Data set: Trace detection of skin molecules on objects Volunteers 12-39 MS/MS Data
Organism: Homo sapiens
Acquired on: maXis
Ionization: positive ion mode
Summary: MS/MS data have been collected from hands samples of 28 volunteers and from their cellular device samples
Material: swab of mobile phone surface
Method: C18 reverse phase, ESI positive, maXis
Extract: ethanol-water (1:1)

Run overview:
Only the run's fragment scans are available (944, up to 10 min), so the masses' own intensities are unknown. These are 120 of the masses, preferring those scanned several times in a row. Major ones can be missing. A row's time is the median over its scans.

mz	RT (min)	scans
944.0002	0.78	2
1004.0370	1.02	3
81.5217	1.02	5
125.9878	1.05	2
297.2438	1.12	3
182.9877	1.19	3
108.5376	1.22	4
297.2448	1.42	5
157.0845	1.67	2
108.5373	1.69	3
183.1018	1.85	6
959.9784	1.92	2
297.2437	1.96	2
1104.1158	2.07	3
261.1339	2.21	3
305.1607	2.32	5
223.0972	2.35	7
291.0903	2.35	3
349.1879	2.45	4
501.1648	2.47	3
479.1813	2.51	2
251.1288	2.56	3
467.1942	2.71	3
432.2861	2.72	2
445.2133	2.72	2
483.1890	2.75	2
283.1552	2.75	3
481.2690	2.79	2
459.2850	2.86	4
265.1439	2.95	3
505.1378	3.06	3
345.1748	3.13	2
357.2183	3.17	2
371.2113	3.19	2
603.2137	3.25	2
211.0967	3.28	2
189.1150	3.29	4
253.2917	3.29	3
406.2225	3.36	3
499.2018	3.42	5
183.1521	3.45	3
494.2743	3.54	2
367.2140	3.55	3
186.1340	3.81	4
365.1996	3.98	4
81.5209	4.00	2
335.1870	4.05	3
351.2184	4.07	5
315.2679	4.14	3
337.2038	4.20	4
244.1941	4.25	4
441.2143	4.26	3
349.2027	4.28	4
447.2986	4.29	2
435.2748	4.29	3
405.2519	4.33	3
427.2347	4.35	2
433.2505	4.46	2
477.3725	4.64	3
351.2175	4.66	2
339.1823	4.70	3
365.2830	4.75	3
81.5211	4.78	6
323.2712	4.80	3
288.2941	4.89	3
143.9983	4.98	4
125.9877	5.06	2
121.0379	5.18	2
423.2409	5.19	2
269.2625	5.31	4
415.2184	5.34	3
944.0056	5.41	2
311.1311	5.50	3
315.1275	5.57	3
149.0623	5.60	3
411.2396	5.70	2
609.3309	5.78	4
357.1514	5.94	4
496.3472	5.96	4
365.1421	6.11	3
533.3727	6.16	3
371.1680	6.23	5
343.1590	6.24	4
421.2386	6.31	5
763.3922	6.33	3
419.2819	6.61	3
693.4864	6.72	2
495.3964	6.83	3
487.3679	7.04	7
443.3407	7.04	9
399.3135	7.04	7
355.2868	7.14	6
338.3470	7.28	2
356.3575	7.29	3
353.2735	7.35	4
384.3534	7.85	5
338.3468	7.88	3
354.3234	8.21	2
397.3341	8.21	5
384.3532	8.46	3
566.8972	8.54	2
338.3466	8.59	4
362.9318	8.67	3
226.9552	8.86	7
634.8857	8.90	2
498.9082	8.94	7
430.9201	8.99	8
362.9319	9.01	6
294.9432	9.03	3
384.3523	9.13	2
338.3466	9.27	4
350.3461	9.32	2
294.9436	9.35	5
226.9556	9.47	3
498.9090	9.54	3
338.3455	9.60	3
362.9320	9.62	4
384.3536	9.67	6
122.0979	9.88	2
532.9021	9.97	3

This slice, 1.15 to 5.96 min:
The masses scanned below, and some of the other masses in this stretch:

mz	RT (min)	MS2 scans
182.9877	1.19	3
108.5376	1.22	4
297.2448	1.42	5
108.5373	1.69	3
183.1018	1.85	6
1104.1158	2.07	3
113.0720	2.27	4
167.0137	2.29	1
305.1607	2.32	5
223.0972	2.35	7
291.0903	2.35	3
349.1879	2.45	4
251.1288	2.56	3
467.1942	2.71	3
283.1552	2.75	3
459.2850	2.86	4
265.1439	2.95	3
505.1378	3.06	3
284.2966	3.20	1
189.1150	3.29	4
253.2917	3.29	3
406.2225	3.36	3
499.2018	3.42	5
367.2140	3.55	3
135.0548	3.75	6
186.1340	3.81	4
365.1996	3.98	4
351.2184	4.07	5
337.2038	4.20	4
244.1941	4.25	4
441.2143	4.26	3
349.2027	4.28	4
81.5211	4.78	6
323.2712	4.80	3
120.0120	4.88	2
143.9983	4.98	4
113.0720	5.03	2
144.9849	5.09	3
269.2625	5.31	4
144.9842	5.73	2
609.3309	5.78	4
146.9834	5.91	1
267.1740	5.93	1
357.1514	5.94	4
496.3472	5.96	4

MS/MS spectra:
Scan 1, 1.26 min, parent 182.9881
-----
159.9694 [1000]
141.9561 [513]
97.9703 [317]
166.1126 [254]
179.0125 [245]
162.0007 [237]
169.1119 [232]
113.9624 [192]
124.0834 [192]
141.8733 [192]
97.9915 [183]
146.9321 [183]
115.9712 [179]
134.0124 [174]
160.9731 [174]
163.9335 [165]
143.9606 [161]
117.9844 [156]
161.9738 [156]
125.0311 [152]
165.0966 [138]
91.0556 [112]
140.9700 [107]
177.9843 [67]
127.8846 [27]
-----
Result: Reads as inorganic or metal-containing ion. (p = 0.65)

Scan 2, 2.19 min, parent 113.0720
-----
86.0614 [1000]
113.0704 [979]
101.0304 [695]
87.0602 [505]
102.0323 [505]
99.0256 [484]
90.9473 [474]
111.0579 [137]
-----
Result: Composition C5H9N2O+; not identified further. A better scan would help confirm this.

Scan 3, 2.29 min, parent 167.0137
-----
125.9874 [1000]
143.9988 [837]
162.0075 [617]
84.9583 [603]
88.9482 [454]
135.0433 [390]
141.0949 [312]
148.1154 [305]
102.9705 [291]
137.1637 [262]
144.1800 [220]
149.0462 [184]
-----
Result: Reads as calcium adduct ion (CaC5H7N2O2+). (p = 0.86)

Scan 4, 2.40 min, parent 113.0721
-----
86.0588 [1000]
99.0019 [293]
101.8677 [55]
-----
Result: Ion C5H9N2O+, likely [M+H]+ of C5H8N2O; structure open. A better scan would help confirm this. (p = 0.80).
Candidates for C5H8N2O [M+H]+, with the chance of each:
- morpholine-3-carbonitrile, N#CC1COCCN1: 13%
- something else: 87%
Peak formulas, by exact mass:
- m/z 86.0588 C4H8NO+ loss of HCN

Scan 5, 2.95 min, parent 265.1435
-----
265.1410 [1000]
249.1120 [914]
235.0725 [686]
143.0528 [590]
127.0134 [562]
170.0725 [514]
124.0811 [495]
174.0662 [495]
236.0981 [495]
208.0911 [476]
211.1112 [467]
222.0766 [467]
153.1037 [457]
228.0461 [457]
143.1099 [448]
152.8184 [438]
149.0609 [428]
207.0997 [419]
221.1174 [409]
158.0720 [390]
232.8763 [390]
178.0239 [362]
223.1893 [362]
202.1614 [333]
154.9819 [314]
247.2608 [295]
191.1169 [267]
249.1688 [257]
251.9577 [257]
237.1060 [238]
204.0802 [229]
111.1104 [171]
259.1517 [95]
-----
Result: Best ion formula, uncertain: C15H21O4+. Much of the strong signal is not assigned to this ion.

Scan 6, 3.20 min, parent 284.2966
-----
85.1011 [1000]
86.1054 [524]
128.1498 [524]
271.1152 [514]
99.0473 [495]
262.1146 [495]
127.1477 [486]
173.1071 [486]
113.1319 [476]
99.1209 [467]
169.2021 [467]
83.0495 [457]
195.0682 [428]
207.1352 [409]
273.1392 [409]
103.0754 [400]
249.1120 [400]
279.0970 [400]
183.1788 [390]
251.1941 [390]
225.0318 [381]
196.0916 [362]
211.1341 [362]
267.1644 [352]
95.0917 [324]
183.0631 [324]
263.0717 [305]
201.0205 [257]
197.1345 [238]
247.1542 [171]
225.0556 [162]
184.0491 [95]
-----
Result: Best ion formula, uncertain: C18H38NO+. Much of the strong signal is not assigned to this ion.

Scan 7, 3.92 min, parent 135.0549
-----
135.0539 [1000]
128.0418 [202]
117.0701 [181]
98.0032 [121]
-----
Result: Best ion formula, uncertain: C7H7N2O+.

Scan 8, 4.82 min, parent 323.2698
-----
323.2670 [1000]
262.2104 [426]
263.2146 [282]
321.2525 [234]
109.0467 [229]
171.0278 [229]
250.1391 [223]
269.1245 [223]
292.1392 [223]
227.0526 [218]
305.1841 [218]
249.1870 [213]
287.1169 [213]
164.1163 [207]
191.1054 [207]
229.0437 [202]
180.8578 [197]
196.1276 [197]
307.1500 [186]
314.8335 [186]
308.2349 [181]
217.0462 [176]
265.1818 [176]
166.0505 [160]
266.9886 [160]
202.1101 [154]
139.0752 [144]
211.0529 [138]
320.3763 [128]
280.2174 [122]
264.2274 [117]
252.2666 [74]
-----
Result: Best ion formula, uncertain: C17H36N2NaO2+. Another ion of the same compound would help confirm this. Much of the strong signal is not assigned to this ion.

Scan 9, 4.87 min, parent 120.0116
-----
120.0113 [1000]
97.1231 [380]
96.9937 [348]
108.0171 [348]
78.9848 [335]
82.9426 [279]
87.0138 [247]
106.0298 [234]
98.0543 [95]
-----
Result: Best ion formula, uncertain: C3H6NO2S+. Much of the strong signal is not assigned to this ion.

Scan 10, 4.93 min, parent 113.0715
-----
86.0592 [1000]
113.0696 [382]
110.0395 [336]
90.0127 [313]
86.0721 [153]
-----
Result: Best ion formula, uncertain: C5H9N2O+. (p = 0.51).
Peak formulas, by exact mass:
- m/z 113.0696 C5H9N2O+ precursor
- m/z 86.0592 C4H8NO+ loss of HCN

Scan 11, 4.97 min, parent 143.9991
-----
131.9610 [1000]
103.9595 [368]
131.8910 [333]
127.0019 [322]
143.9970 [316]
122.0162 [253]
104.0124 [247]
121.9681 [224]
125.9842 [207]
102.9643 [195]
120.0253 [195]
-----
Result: Reads as inorganic or metal-containing ion. (p = 0.65)

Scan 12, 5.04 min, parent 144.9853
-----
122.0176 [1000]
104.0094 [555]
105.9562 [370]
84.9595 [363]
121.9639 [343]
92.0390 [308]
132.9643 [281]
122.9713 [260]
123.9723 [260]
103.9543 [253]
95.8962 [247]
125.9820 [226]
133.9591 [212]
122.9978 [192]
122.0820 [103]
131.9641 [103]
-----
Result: Reads as inorganic or metal-containing ion. (p = 0.65)

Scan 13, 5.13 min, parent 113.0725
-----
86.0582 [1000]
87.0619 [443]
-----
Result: Ion C5H9N2O+, likely [M+H]+ of C5H8N2O; structure open. Much of the strong signal is not assigned to this ion.

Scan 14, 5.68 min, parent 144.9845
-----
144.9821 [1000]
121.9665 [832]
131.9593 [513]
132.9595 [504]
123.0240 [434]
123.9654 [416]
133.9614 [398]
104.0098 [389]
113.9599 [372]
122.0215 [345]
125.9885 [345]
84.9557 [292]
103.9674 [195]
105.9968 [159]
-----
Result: Reads as inorganic or metal-containing ion. (p = 0.65)

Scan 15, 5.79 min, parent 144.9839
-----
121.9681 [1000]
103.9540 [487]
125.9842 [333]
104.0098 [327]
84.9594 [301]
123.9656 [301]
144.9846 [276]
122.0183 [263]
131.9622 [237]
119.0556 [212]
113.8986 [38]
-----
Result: Reads as inorganic or metal-containing ion. (p = 0.65)

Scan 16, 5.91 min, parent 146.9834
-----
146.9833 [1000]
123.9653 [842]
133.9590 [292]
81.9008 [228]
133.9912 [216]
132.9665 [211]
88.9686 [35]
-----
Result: Reads as inorganic or metal-containing ion. (p = 0.65)

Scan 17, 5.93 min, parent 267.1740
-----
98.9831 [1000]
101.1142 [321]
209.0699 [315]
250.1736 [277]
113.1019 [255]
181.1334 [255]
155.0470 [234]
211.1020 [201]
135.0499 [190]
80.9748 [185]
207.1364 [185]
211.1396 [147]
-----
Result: Best ion formula, uncertain: C12H28O4P+.

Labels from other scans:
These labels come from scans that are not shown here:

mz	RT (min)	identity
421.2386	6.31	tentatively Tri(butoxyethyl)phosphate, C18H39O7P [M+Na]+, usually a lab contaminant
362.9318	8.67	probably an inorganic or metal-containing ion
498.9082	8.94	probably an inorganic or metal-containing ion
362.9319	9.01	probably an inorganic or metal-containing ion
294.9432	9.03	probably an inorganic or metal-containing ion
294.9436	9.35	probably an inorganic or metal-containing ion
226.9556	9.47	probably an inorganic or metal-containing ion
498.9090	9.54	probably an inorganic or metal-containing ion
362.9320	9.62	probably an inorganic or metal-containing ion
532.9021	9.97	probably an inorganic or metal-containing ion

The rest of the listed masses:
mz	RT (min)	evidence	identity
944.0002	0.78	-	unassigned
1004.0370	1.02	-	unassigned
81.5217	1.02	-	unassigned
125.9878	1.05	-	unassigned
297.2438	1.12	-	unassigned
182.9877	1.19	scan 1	probably an inorganic or metal-containing ion
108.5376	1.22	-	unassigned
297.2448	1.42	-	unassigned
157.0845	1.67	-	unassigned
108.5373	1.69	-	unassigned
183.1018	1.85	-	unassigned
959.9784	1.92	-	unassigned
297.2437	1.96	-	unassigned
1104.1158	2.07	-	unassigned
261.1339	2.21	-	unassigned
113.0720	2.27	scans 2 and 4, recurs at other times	probably C5H8N2O [M+H]+ (perhaps background, or a peak's tail)
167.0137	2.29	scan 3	probably a calcium adduct ion
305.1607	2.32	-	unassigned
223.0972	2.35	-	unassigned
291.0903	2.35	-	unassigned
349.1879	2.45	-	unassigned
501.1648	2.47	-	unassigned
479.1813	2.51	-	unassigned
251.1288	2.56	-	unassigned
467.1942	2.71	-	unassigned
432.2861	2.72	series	likely an ethoxylated polymer, in a series with steps of C2H4O
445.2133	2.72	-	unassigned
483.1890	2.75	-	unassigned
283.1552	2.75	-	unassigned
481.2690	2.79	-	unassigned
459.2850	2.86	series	likely an ethoxylated polymer, in a series with steps of C2H4O
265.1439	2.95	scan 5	tentatively C15H21O4+ (the spectrum may be mixed)
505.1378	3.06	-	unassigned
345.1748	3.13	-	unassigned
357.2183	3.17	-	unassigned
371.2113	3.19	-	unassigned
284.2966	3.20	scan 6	tentatively C18H38NO+ (the spectrum may be mixed)
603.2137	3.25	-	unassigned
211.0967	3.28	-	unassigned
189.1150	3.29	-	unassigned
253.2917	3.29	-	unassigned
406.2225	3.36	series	likely an ethoxylated polymer, in a series with steps of C2H4O
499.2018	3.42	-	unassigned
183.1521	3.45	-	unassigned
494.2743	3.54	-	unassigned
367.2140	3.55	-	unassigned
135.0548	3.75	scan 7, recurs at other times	tentatively C7H7N2O+ (perhaps background, or a peak's tail)
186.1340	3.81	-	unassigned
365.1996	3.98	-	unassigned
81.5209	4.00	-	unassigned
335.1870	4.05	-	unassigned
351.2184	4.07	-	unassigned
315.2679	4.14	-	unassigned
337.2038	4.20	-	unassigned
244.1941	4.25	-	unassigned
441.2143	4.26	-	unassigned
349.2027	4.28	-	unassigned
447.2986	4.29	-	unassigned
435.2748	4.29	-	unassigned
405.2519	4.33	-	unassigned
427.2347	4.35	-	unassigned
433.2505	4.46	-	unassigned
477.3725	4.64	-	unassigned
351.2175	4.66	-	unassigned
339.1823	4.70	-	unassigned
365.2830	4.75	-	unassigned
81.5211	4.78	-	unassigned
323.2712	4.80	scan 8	tentatively C17H36N2NaO2+ (the spectrum may be mixed)
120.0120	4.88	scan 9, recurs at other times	tentatively C3H6NO2S+ (the spectrum may be mixed) (perhaps background, or a peak's tail)
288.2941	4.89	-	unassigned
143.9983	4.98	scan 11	probably an inorganic or metal-containing ion
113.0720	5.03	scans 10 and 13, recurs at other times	probably C5H8N2O [M+H]+ (the spectrum may be mixed) (perhaps background, or a peak's tail)
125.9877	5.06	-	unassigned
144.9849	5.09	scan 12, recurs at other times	probably an inorganic or metal-containing ion (perhaps background, or a peak's tail)
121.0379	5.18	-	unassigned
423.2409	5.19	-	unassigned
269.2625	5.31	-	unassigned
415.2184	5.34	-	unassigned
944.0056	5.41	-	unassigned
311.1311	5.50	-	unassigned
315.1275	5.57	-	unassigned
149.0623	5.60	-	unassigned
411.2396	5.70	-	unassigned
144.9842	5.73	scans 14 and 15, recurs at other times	probably an inorganic or metal-containing ion (perhaps background, or a peak's tail)
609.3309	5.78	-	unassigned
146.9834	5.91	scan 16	probably an inorganic or metal-containing ion
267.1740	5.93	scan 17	tentatively C12H28O4P+
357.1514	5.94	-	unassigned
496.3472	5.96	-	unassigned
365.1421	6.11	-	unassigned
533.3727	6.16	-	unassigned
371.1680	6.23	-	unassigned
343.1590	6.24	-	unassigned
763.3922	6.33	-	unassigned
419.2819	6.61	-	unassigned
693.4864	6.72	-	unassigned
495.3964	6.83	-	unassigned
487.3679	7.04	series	likely an ethoxylated polymer, in a series with steps of C2H4O
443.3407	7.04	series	likely an ethoxylated polymer, in a series with steps of C2H4O
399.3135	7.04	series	likely an ethoxylated polymer, in a series with steps of C2H4O
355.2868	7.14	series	likely an ethoxylated polymer, in a series with steps of C2H4O
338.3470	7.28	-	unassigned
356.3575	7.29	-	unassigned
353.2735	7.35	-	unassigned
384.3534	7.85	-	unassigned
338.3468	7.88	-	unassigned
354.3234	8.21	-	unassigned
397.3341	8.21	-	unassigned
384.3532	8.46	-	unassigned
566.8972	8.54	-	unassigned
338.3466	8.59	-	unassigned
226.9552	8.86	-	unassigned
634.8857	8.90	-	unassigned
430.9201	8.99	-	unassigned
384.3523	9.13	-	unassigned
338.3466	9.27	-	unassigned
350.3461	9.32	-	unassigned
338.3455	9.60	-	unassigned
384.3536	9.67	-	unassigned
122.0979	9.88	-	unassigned